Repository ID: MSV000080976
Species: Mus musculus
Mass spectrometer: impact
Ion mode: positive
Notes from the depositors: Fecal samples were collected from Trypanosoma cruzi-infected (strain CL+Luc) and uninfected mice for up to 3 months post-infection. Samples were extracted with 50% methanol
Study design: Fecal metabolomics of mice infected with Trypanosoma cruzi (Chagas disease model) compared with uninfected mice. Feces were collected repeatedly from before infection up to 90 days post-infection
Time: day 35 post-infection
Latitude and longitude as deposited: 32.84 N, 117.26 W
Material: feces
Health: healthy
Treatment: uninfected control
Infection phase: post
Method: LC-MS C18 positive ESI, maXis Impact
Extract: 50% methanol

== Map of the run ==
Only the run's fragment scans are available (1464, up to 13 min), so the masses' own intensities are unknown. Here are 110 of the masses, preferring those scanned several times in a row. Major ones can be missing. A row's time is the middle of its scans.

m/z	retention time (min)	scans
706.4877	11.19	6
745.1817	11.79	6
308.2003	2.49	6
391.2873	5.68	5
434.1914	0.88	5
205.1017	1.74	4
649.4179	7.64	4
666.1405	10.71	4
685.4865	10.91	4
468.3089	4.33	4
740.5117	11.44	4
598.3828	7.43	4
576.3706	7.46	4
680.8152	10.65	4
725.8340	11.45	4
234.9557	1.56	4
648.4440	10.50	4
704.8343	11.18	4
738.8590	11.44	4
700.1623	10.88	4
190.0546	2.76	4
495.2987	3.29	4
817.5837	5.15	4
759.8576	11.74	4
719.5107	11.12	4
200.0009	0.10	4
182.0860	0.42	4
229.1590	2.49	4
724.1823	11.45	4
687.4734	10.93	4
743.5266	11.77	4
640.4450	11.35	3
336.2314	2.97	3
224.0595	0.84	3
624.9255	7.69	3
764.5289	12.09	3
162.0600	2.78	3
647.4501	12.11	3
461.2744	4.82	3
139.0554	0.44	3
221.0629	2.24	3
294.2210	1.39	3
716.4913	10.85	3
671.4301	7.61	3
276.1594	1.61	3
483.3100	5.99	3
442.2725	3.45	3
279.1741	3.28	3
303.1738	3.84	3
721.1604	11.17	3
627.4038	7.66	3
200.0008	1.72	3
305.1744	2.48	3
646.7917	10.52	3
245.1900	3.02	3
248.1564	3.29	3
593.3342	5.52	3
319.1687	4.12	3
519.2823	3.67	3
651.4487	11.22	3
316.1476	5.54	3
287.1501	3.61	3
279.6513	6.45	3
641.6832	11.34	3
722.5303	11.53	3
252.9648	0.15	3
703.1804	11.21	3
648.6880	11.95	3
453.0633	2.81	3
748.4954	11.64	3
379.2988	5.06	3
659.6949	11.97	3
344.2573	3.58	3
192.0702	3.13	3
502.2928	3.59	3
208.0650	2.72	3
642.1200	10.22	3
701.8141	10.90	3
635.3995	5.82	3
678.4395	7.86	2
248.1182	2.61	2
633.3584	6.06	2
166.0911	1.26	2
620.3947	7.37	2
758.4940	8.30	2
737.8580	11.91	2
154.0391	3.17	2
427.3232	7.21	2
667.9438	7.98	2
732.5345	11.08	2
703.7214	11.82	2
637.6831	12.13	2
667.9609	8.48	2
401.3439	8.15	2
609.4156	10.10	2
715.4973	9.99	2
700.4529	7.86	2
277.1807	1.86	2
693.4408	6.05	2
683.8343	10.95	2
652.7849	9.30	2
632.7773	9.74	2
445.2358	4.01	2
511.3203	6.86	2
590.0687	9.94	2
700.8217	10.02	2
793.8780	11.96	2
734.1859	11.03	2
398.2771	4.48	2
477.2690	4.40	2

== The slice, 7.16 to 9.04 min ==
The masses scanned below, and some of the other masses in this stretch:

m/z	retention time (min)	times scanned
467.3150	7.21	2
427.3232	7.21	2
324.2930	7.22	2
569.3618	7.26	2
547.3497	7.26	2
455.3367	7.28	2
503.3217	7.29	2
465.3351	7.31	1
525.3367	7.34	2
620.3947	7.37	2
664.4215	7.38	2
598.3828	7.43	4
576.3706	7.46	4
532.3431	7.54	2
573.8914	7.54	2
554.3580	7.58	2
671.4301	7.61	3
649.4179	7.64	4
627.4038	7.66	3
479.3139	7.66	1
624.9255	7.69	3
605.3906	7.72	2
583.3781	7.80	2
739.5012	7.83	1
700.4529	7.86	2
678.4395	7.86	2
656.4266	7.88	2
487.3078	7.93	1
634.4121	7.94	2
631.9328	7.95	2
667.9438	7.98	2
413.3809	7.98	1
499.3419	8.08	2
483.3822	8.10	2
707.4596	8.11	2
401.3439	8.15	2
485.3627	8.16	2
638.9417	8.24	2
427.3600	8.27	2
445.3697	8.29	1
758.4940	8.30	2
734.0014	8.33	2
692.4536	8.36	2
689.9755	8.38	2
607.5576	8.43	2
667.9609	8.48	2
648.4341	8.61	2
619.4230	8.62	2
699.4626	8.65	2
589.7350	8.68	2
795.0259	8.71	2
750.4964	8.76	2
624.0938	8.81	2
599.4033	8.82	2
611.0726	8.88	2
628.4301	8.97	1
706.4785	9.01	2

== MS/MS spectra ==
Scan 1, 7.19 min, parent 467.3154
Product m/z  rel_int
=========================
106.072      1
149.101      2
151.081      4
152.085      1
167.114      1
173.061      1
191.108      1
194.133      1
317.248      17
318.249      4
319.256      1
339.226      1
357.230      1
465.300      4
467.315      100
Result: Tentative composition C28H44NaO4+. This scan alone may not settle the call. Estimated probability 0.79.
Annotated peaks: 467.315: C28H44NaO4+ precursor; 191.108: C12H15O2+; 173.061: C11H9O2+

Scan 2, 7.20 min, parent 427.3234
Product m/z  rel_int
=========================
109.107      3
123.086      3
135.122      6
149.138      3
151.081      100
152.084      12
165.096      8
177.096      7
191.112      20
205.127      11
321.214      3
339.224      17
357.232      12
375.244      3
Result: Likely formula C28H42O3 ([M+H]+, ion C28H43O3+). Much of the strong signal is not assigned to this ion.

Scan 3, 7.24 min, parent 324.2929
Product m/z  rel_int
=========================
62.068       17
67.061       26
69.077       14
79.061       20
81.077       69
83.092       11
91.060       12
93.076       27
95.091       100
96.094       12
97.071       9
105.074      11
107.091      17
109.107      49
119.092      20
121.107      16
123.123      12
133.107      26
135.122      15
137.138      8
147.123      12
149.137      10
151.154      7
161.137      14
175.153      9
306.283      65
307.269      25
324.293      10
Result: Tentative composition C20H38NO2+. This scan alone may not settle the call. Much of the strong signal is not assigned to this ion.

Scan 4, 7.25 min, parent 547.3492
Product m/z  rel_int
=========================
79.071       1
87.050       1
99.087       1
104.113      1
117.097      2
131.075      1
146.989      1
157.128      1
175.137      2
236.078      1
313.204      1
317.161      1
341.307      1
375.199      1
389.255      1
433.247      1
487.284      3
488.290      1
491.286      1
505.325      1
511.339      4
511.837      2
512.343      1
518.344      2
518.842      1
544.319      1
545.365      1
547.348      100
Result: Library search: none. No formula scored well. Neutral losses: C4H8 to 491.286.

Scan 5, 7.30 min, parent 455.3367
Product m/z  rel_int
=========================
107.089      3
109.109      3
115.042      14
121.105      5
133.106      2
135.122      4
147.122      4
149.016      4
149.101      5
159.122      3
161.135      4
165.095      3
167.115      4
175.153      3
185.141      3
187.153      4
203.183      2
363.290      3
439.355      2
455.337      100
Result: Tentative composition C24H48NaO6+. This scan alone may not settle the call.

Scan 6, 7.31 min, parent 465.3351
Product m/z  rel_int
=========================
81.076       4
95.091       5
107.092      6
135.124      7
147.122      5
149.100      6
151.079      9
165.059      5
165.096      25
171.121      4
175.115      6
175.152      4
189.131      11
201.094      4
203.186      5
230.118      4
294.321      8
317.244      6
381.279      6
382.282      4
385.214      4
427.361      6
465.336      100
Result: Tentative composition C29H46NaO3+. This ion alone may not settle the call.

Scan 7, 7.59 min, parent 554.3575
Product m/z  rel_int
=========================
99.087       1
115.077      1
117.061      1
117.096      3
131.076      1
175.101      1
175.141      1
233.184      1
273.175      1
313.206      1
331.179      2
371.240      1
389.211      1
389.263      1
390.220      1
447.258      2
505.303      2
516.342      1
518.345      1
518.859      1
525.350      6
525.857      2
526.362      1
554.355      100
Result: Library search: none. No formula scored well. Neutral losses: CO to 526.362. Small ions: 115.077 C6H11O2+.

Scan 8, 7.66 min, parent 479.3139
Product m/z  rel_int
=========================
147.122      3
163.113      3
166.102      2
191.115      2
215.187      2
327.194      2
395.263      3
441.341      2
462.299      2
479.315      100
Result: Tentative composition C29H44NaO4+. This scan alone may not settle the call.

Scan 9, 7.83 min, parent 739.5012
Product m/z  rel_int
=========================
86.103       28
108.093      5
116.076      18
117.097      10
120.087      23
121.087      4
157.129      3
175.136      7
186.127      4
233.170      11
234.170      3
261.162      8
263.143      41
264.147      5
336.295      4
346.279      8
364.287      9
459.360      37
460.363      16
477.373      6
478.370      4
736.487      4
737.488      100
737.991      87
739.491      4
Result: Composition C42H67N4O7+; not identified further. This scan alone may not settle the call.

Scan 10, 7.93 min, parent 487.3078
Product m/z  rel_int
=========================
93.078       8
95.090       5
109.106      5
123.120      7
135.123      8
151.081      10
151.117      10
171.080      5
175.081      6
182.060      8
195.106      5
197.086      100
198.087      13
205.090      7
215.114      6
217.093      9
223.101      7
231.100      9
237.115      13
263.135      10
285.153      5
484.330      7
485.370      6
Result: Tentative composition C29H43O6+. Much of the strong signal is not assigned to this ion.

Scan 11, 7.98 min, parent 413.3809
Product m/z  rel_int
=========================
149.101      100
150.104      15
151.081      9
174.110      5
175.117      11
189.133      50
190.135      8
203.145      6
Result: Tentative composition C29H49O+. This scan alone may not settle the call. Much of the strong signal is not assigned to this ion.

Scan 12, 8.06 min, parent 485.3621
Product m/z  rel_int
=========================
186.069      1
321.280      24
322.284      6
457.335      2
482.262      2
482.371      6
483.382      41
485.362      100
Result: Tentative composition C29H50NaO4+. This ion alone may not settle the call.

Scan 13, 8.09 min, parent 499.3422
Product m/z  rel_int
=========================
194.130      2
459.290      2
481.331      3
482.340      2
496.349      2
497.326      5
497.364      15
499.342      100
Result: Likely formula C29H48O5 ([M+Na]+, ion C29H48NaO5+).

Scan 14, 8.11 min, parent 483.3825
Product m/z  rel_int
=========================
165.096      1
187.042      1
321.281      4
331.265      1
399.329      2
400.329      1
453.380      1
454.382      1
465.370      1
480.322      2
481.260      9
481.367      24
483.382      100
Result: Tentative composition C30H52NaO3+. This scan alone may not settle the call.

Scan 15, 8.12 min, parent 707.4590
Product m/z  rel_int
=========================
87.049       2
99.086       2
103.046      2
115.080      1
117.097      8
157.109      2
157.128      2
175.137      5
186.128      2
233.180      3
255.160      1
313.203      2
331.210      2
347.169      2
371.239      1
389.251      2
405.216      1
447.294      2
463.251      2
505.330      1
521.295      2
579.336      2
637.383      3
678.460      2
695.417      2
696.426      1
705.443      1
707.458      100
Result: Tentative composition C34H68NaO13+. This scan alone may not settle the call.

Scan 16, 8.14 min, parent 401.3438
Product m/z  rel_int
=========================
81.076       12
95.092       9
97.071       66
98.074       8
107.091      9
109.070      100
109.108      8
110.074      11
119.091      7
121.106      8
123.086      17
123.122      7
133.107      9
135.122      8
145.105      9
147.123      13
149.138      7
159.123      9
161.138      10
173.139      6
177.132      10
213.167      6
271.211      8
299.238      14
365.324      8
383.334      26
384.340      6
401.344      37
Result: Likely formula C27H44O2 ([M+H]+, ion C27H45O2+). Much of the strong signal is not assigned to this ion.

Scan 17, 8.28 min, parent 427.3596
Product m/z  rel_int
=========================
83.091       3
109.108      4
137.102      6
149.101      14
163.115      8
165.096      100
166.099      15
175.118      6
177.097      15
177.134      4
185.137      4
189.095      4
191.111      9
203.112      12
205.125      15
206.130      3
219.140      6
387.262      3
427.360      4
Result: Tentative composition C29H47O2+. This scan alone may not settle the call. Much of the strong signal is not assigned to this ion.

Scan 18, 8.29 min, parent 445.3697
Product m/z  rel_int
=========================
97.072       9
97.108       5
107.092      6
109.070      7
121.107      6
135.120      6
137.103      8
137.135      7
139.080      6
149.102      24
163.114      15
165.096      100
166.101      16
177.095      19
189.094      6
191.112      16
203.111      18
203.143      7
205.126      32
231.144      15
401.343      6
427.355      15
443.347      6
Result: Composition C29H49O3+; not identified further. This scan alone may not settle the call. Much of the strong signal is not assigned to this ion.

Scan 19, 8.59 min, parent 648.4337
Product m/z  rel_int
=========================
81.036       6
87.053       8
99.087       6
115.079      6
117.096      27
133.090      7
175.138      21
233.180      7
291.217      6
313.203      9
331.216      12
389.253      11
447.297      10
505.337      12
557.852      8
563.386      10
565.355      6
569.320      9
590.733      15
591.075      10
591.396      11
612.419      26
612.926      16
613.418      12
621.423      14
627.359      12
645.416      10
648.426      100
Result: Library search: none. No formula scored well. Neutral losses: HCN to 621.423. Small ions: 81.036 C5H5O+.

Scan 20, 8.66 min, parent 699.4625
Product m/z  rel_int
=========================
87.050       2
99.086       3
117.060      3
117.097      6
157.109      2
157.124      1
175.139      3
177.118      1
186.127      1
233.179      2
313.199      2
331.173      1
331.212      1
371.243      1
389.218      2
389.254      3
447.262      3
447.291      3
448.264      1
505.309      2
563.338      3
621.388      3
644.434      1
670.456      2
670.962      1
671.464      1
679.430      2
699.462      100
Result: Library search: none. No formula scored well.

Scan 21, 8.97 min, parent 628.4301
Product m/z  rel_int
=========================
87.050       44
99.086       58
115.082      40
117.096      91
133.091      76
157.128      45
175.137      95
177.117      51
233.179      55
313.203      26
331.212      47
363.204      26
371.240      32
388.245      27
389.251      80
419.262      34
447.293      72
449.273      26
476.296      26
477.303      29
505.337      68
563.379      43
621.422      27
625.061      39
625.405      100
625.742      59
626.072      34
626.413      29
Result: Reads as siloxane background ion. This scan alone may not settle the call. Estimated probability 0.93.

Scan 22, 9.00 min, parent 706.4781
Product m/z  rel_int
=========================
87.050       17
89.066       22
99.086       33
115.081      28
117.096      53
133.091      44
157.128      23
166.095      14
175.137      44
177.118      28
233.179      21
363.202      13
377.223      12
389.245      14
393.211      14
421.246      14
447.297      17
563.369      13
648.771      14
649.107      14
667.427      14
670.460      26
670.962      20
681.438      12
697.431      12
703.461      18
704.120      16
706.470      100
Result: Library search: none. No formula scored well. Neutral losses: 2 H2O to 670.460.

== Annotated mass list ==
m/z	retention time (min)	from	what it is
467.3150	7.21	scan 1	tentatively C28H44NaO4+
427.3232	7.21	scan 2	probably C28H42O3 [M+H]+ (the spectrum may be mixed)
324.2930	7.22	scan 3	tentatively C20H38NO2+ (the spectrum may be mixed)
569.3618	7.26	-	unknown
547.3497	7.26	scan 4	unknown
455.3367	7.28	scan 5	tentatively C24H48NaO6+
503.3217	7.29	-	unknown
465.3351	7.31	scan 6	tentatively C29H46NaO3+
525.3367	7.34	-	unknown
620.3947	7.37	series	probably an ethoxylated polymer, in a series with steps of C2H4O
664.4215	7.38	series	probably an ethoxylated polymer, in a series with steps of C2H4O
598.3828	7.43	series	probably an ethoxylated polymer, in a series with steps of C2H4O
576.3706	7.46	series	probably an ethoxylated polymer, in a series with steps of C2H4O
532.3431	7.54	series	probably an ethoxylated polymer, in a series with steps of C2H4O
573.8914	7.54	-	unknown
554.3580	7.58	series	probably an ethoxylated polymer, in a series with steps of C2H4O
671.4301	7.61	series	probably an ethoxylated polymer, in a series with steps of C2H4O
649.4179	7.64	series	probably an ethoxylated polymer, in a series with steps of C2H4O
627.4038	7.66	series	probably an ethoxylated polymer, in a series with steps of C2H4O
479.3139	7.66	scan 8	tentatively C29H44NaO4+
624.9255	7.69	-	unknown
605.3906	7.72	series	probably an ethoxylated polymer, in a series with steps of C2H4O
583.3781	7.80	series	probably an ethoxylated polymer, in a series with steps of C2H4O
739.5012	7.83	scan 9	probably C42H67N4O7+
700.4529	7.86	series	probably an ethoxylated polymer, in a series with steps of C2H4O
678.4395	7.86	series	probably an ethoxylated polymer, in a series with steps of C2H4O
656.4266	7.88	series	probably an ethoxylated polymer, in a series with steps of C2H4O
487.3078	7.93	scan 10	tentatively C29H43O6+ (the spectrum may be mixed)
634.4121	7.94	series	probably an ethoxylated polymer, in a series with steps of C2H4O
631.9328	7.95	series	probably an ethoxylated polymer, in a series with steps of C2H4O
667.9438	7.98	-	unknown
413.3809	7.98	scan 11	tentatively C29H49O+ (the spectrum may be mixed)
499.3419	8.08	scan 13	probably C29H48O5 [M+Na]+
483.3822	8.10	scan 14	tentatively C30H52NaO3+
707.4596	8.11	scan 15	tentatively C34H68NaO13+, in a PEG-type series, so probably a contaminant
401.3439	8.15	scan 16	probably C27H44O2 [M+H]+ (the spectrum may be mixed)
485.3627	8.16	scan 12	tentatively C29H50NaO4+
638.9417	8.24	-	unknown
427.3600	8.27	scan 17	tentatively C29H47O2+ (the spectrum may be mixed)
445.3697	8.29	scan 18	probably C29H49O3+ (the spectrum may be mixed)
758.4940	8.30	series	probably an ethoxylated polymer, in a series with steps of C2H4O
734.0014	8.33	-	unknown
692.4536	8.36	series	probably an ethoxylated polymer, in a series with steps of C2H4O
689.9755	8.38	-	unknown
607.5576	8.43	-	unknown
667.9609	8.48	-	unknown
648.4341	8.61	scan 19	unknown
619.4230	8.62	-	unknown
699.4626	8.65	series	probably an ethoxylated polymer, in a series with steps of C2H4O
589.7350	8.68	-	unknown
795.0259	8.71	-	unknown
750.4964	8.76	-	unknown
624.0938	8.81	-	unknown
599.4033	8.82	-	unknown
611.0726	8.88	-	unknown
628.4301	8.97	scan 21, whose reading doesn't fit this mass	unknown
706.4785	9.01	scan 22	unknown